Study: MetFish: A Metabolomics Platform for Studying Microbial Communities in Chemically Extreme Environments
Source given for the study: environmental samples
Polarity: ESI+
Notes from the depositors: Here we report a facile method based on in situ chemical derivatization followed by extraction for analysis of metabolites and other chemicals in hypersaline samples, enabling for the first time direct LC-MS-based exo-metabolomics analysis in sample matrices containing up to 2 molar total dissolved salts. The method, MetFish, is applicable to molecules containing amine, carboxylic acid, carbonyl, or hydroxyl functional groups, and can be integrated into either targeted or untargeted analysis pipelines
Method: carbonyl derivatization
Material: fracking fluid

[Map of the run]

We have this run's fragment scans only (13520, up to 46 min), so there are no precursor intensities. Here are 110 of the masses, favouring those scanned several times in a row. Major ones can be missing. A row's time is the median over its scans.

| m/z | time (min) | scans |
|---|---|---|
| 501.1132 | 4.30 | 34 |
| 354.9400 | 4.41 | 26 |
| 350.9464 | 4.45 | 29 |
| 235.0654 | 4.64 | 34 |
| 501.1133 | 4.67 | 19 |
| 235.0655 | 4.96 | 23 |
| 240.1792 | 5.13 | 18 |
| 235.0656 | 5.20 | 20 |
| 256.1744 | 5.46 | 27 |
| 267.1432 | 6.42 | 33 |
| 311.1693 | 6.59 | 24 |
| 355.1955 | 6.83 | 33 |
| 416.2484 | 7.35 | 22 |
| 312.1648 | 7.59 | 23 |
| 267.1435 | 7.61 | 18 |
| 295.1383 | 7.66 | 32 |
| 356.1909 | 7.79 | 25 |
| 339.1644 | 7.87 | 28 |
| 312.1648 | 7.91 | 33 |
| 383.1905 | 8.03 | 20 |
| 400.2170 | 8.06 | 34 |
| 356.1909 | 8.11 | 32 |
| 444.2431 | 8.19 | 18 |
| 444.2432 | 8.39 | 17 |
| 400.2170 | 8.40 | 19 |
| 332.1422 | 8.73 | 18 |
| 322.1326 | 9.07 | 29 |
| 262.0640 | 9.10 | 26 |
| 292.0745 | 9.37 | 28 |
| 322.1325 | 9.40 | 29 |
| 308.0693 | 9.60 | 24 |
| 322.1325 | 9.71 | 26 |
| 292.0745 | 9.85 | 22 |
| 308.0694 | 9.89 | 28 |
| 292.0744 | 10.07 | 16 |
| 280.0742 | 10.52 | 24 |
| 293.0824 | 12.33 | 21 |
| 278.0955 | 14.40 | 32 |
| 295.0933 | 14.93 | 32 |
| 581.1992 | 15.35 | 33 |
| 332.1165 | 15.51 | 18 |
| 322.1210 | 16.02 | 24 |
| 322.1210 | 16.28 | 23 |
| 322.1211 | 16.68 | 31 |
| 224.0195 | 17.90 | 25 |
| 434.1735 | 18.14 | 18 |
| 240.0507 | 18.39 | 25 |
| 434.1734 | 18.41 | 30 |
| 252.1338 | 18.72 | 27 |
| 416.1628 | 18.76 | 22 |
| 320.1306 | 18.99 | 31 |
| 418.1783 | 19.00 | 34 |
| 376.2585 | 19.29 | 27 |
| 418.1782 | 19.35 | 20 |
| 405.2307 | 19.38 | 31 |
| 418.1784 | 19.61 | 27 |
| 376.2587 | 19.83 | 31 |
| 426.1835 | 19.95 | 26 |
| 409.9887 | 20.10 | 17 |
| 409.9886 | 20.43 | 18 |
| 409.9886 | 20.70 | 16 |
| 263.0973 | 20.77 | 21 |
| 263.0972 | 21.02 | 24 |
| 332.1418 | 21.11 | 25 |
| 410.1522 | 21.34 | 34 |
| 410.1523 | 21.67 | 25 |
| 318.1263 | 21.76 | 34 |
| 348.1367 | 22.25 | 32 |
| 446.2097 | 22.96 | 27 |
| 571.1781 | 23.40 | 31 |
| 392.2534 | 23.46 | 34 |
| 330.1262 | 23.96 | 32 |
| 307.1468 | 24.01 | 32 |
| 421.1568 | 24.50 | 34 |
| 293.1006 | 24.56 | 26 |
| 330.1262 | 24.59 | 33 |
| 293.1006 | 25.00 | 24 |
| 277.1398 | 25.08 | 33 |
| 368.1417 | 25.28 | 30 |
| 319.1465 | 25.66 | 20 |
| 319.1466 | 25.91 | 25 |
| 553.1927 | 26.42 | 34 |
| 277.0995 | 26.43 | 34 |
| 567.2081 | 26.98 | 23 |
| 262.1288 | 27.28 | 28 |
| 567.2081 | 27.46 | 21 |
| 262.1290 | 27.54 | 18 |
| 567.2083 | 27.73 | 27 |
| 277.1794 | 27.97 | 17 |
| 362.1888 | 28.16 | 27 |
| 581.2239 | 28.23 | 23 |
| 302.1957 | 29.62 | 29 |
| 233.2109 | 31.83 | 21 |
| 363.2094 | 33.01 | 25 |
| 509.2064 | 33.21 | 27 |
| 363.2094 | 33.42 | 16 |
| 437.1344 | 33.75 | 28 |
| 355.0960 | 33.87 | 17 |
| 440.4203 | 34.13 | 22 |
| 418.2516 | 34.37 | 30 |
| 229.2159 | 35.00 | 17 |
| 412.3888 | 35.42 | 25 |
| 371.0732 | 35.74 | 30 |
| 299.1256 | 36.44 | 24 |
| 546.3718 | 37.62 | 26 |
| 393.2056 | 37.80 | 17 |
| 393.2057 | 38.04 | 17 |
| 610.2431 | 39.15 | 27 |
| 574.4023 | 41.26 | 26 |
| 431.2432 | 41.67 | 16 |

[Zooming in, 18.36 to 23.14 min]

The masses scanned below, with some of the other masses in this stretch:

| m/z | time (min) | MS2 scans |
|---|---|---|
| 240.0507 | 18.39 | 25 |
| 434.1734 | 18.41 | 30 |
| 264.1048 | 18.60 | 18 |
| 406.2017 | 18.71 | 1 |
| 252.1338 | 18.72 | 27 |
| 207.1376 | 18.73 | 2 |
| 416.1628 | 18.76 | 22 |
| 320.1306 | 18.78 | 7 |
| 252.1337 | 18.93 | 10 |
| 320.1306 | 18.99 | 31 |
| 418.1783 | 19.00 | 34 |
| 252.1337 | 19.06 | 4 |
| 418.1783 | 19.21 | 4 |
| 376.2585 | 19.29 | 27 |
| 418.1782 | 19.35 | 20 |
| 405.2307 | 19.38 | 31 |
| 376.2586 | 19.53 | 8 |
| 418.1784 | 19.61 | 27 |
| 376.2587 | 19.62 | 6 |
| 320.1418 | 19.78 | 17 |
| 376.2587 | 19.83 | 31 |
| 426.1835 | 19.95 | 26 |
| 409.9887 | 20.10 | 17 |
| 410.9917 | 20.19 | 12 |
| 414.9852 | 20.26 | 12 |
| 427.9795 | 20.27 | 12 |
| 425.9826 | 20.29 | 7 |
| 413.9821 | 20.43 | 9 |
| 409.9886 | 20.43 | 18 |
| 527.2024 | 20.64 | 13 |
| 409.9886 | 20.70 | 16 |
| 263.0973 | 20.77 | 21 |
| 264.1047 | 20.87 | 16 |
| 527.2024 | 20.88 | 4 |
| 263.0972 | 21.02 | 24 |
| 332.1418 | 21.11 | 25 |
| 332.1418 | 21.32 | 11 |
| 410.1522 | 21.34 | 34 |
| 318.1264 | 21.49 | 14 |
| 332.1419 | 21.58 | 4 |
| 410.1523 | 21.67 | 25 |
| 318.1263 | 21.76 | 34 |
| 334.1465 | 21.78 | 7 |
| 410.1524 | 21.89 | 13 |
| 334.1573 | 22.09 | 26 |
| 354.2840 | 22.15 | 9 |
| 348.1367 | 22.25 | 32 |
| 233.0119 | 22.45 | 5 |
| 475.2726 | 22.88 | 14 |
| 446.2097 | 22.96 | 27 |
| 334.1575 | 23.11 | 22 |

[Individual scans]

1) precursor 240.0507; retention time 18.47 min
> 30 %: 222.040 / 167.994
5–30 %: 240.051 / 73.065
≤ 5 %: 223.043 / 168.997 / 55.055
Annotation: Ion C11H14NOS2+, likely [M+H]+ of C11H13NOS2; structure open. Estimated probability 0.99. Class: Benzothiazoles.
Chance of each structure for C11H13NOS2 [M+H]+: 0.23 3-(1,3-benzothiazol-2-ylsulfanyl)butan-2-ol, CC(O)C(C)Sc1nc2ccccc2s1 | 0.16 1-(1,3-benzothiazol-2-ylsulfanyl)butan-2-ol, CCC(O)CSc1nc2ccccc2s1 | 0.05 4-(1,3-benzothiazol-2-ylsulfanyl)butan-2-ol, CC(O)CCSc1nc2ccccc2s1 | 0.56 other
Peak assignments: 55.055 C4H7+ | 73.065 C4H9O+ | 167.994 C7H6NS2+ (loss of C4H8O) | 222.040 C11H12NS2+ (loss of H2O) | 240.051 precursor

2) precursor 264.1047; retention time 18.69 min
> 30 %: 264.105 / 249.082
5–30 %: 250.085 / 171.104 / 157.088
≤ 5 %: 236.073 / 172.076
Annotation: Ion C14H18NO2S+, likely [M+H]+ of C14H17NO2S; structure open. Estimated probability 0.97. Class: Naphthalenes.
Chance of each structure for C14H17NO2S [M+H]+: 0.10 5-ethylsulfonyl-N,N-dimethylnaphthalen-1-amine, CCS(=O)(=O)c1cccc2c(N(C)C)cccc12 | 0.03 CCS(=O)(=O)c1ccc2cc(N(C)C)ccc2c1 (in silico) | 0.87 other
Peak assignments: 172.076 C11H10NO+ (loss of C3H8OS) | 264.105 precursor

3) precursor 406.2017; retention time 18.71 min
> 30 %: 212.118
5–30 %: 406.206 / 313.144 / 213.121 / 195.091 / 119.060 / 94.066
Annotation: Ion formula C26H24N5+; adduct and structure open. Estimated probability 0.98. Class: Benzene and substituted derivatives.
Peak assignments: 94.066 C6H8N+ | 119.060 C7H7N2+ | 195.091 C13H11N2+ | 212.118 C13H14N3+ | 313.144 C20H17N4+ (loss of C6H7N) | 406.206 precursor

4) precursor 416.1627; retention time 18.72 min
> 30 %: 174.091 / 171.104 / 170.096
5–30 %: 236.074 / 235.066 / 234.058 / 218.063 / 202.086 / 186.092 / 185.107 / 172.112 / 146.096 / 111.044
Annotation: Ion C21H26N3O4S+, likely [M+H]+ of C21H25N3O4S; structure open. Estimated probability 0.99. Class: Naphthalenes.
Peak assignments: 111.044 C6H7O2+ | 146.096 C10H12N+ | 172.112 C12H14N+ | 185.107 C12H13N2+ | 186.092 C12H12NO+ | 202.086 C12H12NO2+

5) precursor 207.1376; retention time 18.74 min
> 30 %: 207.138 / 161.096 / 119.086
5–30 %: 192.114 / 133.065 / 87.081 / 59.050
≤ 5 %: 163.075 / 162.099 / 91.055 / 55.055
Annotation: Ion C13H19O2+, likely [M+H]+ of C13H18O2; structure open. Estimated probability 0.93. Class: Organooxygen compounds.
Chance of each structure for C13H18O2 [M+H]+: 0.22 CCOC(C)(C)c1ccc(C(C)=O)cc1 (in silico) | 0.78 other
Peak assignments: 55.055 C4H7+ | 59.050 C3H7O+ | 87.081 C5H11O+ | 91.055 C7H7+ | 119.086 C9H11+ (loss of C4H8O2) | 133.065 C9H9O+ (loss of C4H10O) | 161.096 C11H13O+ (loss of C2H6O) | 163.075 C10H11O2+ (loss of C3H8) | 207.138 precursor

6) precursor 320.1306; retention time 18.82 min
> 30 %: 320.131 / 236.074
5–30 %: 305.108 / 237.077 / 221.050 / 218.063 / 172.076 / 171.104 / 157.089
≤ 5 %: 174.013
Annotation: Ion C17H22NO3S+, likely [M+H]+ of C17H21NO3S; structure open. Estimated probability 0.99. Class: Naphthalenes.
Chance of each structure for C17H21NO3S [M+H]+: 0.11 CC(=O)CC(C)S(=O)(=O)c1cccc2c(N(C)C)cccc12 (in silico) | 0.89 other
Peak assignments: 172.076 C11H10NO+ | 218.063 C12H12NOS+ | 320.131 precursor

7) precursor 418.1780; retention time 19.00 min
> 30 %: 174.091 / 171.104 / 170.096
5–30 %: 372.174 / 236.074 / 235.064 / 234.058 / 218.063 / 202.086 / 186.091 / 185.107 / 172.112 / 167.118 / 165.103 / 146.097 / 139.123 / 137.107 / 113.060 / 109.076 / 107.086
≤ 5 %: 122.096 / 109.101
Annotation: Ion C21H28N3O4S+, likely [M+H]+ of C21H27N3O4S; structure open. Estimated probability 0.98. Class: Naphthalenes.
Peak assignments: 107.086 C8H11+ | 109.076 C6H9N2+ | 109.101 C8H13+ | 113.060 C6H9O2+ | 122.096 C8H12N+ | 137.107 C8H13N2+ | 139.123 C8H15N2+ | 146.097 C10H12N+ | 165.103 C9H13N2O+ | 167.118 C9H15N2O+ | 172.112 C12H14N+ | 185.107 C12H13N2+ | 186.091 C12H12NO+ | 202.086 C12H12NO2+ | 234.058 C12H12NO2S+ | 372.174 C20H26N3O2S+ (loss of CH2O2)

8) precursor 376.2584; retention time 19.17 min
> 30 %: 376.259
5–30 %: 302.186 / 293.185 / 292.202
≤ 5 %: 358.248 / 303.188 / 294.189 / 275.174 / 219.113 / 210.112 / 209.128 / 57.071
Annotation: Likely CC(C)(C)C(=O)Nc1cc(NC(=O)C(C)(C)C)cc(NC(=O)C(C)(C)C)c1 (C21H33N3O3, [M+H]+). Estimated probability 0.76. Class: Benzene and substituted derivatives.
Chance of each structure for C21H33N3O3 [M+H]+: 0.76 CC(C)(C)C(=O)Nc1cc(NC(=O)C(C)(C)C)cc(NC(=O)C(C)(C)C)c1 | 0.24 other
Peak assignments: 57.071 C4H9+ (piece *C(C)(C)C) | 209.128 C11H17N2O2+ | 210.112 C11H16NO3+ | 219.113 C12H15N2O2+ | 275.174 C16H23N2O2+ (piece *c1cc(NC(=O)C(C)(C)C)cc(NC(=O)C(C)(C)C)c1) | 292.202 C16H26N3O2+ (piece *Nc1cc(NC(=O)C(C)(C)C)cc(NC(=O)C(C)(C)C)c1) | 293.185 C16H25N2O3+ (loss of C5H9N) | 302.186 C17H24N3O2+ (loss of C4H10O) | 358.248 C21H32N3O2+ (loss of H2O) | 376.259 precursor

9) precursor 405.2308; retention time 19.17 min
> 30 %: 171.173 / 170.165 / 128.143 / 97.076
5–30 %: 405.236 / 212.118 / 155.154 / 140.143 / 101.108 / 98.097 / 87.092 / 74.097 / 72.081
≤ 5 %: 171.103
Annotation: Ion C21H33N4O2S+, likely [M+H]+ of C21H32N4O2S; structure open. Estimated probability 0.75.
Peak assignments: 72.081 C4H10N+ | 74.097 C4H12N+ | 87.092 C4H11N2+ | 97.076 C5H9N2+ | 98.097 C6H12N+ | 101.108 C5H13N2+ | 128.143 C8H18N+ | 140.143 C9H18N+ | 155.154 C9H19N2+ | 170.165 C9H20N3+ | 212.118 C13H14N3+ | 405.236 precursor

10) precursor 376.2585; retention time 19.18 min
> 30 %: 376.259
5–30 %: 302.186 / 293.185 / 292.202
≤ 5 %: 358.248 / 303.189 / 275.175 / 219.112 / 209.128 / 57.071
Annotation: Likely CC(C)(C)C(=O)Nc1cc(NC(=O)C(C)(C)C)cc(NC(=O)C(C)(C)C)c1 (C21H33N3O3, [M+H]+). Estimated probability 0.76. Class: Benzene and substituted derivatives.
Chance of each structure for C21H33N3O3 [M+H]+: 0.76 CC(C)(C)C(=O)Nc1cc(NC(=O)C(C)(C)C)cc(NC(=O)C(C)(C)C)c1 | 0.24 other
Peak assignments: 57.071 C4H9+ (piece *C(C)(C)C) | 209.128 C11H17N2O2+ | 219.112 C12H15N2O2+ | 275.175 C16H23N2O2+ (piece *c1cc(NC(=O)C(C)(C)C)cc(NC(=O)C(C)(C)C)c1) | 292.202 C16H26N3O2+ (piece *Nc1cc(NC(=O)C(C)(C)C)cc(NC(=O)C(C)(C)C)c1) | 293.185 C16H25N2O3+ (loss of C5H9N) | 302.186 C17H24N3O2+ (loss of C4H10O) | 358.248 C21H32N3O2+ (loss of H2O) | 376.259 precursor

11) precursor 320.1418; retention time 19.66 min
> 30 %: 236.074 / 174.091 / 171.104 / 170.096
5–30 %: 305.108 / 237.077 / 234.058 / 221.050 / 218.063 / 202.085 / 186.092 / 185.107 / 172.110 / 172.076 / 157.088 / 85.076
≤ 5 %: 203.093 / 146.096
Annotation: Ion C16H22N3O2S+, likely [M+H]+ of C16H21N3O2S; structure open. Estimated probability 0.91. Class: Naphthalenes.
Chance of each structure for C16H21N3O2S [M+H]+: 0.07 CCC(C)=NNS(=O)(=O)c1cccc2c(N(C)C)cccc12 (in silico) | 0.03 N,N-dimethyl-5-piperazin-1-ylsulfonylnaphthalen-1-amine, CN(C)c1cccc2c(S(=O)(=O)N3CCNCC3)cccc12 | 0.90 other
Peak assignments: 85.076 C4H9N2+ | 146.096 C10H12N+ | 172.076 C11H10NO+ | 185.107 C12H13N2+ | 186.092 C12H12NO+ | 202.085 C12H12NO2+ | 218.063 C12H12NOS+ | 234.058 C12H12NO2S+ (loss of C4H10N2)

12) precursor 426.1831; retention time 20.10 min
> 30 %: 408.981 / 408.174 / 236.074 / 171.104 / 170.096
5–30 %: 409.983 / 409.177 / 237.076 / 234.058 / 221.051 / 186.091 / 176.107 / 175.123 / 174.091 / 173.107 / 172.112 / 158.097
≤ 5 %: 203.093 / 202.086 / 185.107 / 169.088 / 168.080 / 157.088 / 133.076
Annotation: Ion C23H28N3O3S+, likely [M+H]+ of C23H27N3O3S; structure open. Estimated probability 0.98. Class: Naphthalenes.
Peak assignments: 133.076 C8H9N2+ | 157.088 C8H13O3+ | 158.097 C11H12N+ | 172.112 C12H14N+ | 175.123 C11H15N2+ | 176.107 C11H14NO+ | 185.107 C12H13N2+ | 186.091 C12H12NO+ | 202.086 C12H12NO2+ | 408.174 C23H26N3O2S+ (loss of H2O)

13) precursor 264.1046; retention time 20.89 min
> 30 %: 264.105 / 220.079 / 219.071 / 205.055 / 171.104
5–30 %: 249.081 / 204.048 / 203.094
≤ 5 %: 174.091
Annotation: Ion C14H18NO2S+, likely [M+H]+ of C14H17NO2S; structure open. Estimated probability 0.96. Class: Naphthalenes.
Peak assignments: 204.048 C11H10NOS+ (loss of C3H8O) | 220.079 C12H14NOS+ (loss of C2H4O) | 264.105 precursor

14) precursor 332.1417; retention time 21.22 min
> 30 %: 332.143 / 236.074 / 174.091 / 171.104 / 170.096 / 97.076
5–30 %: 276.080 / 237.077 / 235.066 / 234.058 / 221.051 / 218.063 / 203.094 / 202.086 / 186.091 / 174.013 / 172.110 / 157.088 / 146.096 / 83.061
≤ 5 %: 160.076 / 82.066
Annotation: Ion C17H22N3O2S+, likely [M+H]+ of C17H21N3O2S; structure open. Estimated probability 0.98. Class: Naphthalenes.
Peak assignments: 82.066 C5H8N+ | 83.061 C4H7N2+ | 97.076 C5H9N2+ | 146.096 C10H12N+ | 160.076 C10H10NO+ | 186.091 C12H12NO+ | 202.086 C12H12NO2+ | 218.063 C12H12NOS+ | 234.058 C12H12NO2S+ (loss of C5H10N2) | 276.080 C13H14N3O2S+ (loss of C4H8) | 332.143 precursor

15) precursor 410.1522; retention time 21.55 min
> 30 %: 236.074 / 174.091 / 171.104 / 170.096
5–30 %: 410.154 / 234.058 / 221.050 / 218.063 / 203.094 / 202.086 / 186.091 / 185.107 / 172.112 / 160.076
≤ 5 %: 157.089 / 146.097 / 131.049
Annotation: Ion C22H24N3O3S+, likely [M+H]+ of C22H23N3O3S; structure open. Estimated probability 0.87.
Peak assignments: 131.049 C9H7O+ | 146.097 C10H12N+ | 160.076 C10H10NO+ | 172.112 C12H14N+ | 185.107 C12H13N2+ | 186.091 C12H12NO+ | 202.086 C12H12NO2+ | 218.063 C12H12NOS+ | 410.154 precursor

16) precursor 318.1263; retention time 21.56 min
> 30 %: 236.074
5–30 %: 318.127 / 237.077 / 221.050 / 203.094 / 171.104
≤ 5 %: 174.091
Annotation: Ion C16H20N3O2S+, likely [M+H]+ of C16H19N3O2S; structure open. Estimated probability 0.87. Class: Naphthalenes. A better scan would help confirm this.

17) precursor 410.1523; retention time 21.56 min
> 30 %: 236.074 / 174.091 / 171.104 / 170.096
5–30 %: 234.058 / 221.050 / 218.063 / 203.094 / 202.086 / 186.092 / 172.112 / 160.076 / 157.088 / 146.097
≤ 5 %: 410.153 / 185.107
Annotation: Ion C22H24N3O3S+, likely [M+H]+ of C22H23N3O3S; structure open. Estimated probability 0.87.
Peak assignments: 146.097 C10H12N+ | 160.076 C10H10NO+ | 172.112 C12H14N+ | 185.107 C12H13N2+ | 186.092 C12H12NO+ | 202.086 C12H12NO2+ | 410.153 precursor

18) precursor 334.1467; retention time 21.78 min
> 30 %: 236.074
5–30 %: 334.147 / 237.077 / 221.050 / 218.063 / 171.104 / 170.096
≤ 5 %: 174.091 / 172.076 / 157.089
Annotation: Ion C18H24NO3S+, likely [M+H]+ of C18H23NO3S; structure open. Estimated probability 0.99. Class: Naphthalenes.
Peak assignments: 172.076 C11H10NO+ | 218.063 C12H12NOS+ | 334.147 precursor

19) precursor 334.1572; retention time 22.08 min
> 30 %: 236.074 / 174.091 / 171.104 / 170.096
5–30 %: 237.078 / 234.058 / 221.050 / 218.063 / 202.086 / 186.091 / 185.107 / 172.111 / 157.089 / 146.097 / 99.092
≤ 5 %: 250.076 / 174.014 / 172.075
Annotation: Ion C17H24N3O2S+, likely [M+H]+ of C17H23N3O2S; structure open. Estimated probability 0.97. Class: Naphthalenes.
Peak assignments: 99.092 C5H11N2+ | 146.097 C10H12N+ | 172.075 C11H10NO+ | 172.111 C12H14N+ | 185.107 C12H13N2+ | 186.091 C12H12NO+ | 202.086 C12H12NO2+ | 218.063 C12H12NOS+ | 234.058 C12H12NO2S+

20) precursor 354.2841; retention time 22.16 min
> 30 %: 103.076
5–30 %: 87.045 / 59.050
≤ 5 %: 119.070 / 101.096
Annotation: Ion C17H40NO6+, likely [M+NH4]+ of C17H36O6; structure open. Estimated probability 0.95. Class: Organooxygen compounds.
Chance of each structure for C17H36O6 [M+NH4]+: 0.25 CCCCOCCOCCOCOCCOCCOCCCC | 0.75 other
Peak assignments: 59.050 C3H7O+ | 87.045 C4H7O2+ | 101.096 C6H13O+ | 103.076 C5H11O2+ | 119.070 C5H11O3+

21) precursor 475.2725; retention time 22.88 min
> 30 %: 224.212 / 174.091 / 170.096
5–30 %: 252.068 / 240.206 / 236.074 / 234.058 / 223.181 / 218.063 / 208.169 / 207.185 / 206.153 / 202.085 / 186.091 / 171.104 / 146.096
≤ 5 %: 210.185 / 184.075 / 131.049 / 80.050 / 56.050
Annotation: Ion C25H39N4O3S+, likely [M+H]+ of C25H38N4O3S; structure open. Estimated probability 0.91. Class: Naphthalenes.
Peak assignments: 56.050 C3H6N+ | 80.050 C5H6N+ | 131.049 C9H7O+ | 146.096 C10H12N+ | 207.185 C13H23N2+ | 218.063 C12H12NOS+ | 223.181 C13H23N2O+ | 224.212 C13H26N3+ | 240.206 C13H26N3O+

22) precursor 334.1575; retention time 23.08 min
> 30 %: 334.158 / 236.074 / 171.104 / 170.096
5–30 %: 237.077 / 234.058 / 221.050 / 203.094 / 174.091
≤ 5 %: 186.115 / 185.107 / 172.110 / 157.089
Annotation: Ion C17H24N3O2S+, likely [M+H]+ of C17H23N3O2S; structure open. Estimated probability 0.97. Class: Naphthalenes.
Peak assignments: 185.107 C12H13N2+ | 234.058 C12H12NO2S+ | 334.158 precursor

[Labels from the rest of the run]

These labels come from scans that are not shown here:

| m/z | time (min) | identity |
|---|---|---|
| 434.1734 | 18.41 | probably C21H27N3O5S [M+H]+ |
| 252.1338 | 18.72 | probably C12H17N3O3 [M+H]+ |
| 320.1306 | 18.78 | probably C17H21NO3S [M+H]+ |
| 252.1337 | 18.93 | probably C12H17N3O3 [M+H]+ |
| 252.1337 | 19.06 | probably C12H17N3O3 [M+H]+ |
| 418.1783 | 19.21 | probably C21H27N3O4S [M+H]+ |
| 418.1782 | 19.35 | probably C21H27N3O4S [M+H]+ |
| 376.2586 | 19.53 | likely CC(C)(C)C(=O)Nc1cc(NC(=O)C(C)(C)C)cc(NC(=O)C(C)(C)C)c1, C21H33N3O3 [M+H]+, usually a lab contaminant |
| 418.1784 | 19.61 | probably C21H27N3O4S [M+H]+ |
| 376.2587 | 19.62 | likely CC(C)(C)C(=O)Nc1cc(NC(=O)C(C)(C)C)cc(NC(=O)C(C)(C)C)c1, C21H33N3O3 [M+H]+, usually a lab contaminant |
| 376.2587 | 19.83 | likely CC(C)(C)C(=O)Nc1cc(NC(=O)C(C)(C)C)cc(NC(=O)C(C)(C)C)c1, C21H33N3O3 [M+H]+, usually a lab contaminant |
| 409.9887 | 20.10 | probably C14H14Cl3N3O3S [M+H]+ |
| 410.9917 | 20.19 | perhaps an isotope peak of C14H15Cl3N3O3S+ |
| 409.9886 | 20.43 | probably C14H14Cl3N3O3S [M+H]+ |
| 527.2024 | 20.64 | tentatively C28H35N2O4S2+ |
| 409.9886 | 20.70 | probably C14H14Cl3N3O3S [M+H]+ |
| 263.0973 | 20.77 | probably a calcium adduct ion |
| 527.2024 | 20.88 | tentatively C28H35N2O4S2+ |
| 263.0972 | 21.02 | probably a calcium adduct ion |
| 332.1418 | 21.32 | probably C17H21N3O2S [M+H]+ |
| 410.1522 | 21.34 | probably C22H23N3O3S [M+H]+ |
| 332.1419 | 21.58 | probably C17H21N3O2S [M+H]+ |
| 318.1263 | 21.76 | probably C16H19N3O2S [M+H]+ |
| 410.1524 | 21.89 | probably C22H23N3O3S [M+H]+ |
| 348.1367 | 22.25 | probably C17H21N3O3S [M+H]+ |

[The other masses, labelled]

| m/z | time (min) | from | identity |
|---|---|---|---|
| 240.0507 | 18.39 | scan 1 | probably C11H13NOS2 [M+H]+ |
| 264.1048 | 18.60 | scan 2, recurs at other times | probably C14H17NO2S [M+H]+ (perhaps background, or a peak's tail) |
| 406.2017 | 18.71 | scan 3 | C26H24N5+ |
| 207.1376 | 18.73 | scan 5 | probably C13H18O2 [M+H]+ |
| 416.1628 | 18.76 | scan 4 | probably C21H25N3O4S [M+H]+ |
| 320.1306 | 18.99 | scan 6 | probably C17H21NO3S [M+H]+ |
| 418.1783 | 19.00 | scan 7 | probably C21H27N3O4S [M+H]+ |
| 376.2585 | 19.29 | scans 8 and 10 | likely CC(C)(C)C(=O)Nc1cc(NC(=O)C(C)(C)C)cc(NC(=O)C(C)(C)C)c1, C21H33N3O3 [M+H]+, usually a lab contaminant |
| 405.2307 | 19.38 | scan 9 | probably C21H32N4O2S [M+H]+ |
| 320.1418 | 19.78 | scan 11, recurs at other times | probably C16H21N3O2S [M+H]+ (perhaps background, or a peak's tail) |
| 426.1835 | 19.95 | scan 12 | probably C23H27N3O3S [M+H]+ |
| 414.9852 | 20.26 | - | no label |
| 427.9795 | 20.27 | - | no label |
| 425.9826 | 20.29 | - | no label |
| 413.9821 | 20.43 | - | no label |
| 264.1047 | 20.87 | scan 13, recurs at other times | probably C14H17NO2S [M+H]+ (perhaps background, or a peak's tail) |
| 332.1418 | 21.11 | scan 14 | probably C17H21N3O2S [M+H]+ |
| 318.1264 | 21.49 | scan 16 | probably C16H19N3O2S [M+H]+ |
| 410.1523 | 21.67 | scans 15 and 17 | probably C22H23N3O3S [M+H]+ |
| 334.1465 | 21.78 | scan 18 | probably C18H23NO3S [M+H]+ |
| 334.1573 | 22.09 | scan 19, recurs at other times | probably C17H23N3O2S [M+H]+ (perhaps background, or a peak's tail) |
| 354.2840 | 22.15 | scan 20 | probably C17H36O6 [M+NH4]+ |
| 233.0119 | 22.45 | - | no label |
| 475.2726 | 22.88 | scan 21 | probably C25H38N4O3S [M+H]+ |
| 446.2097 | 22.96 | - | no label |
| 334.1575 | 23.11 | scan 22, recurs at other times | probably C17H23N3O2S [M+H]+ (perhaps background, or a peak's tail) |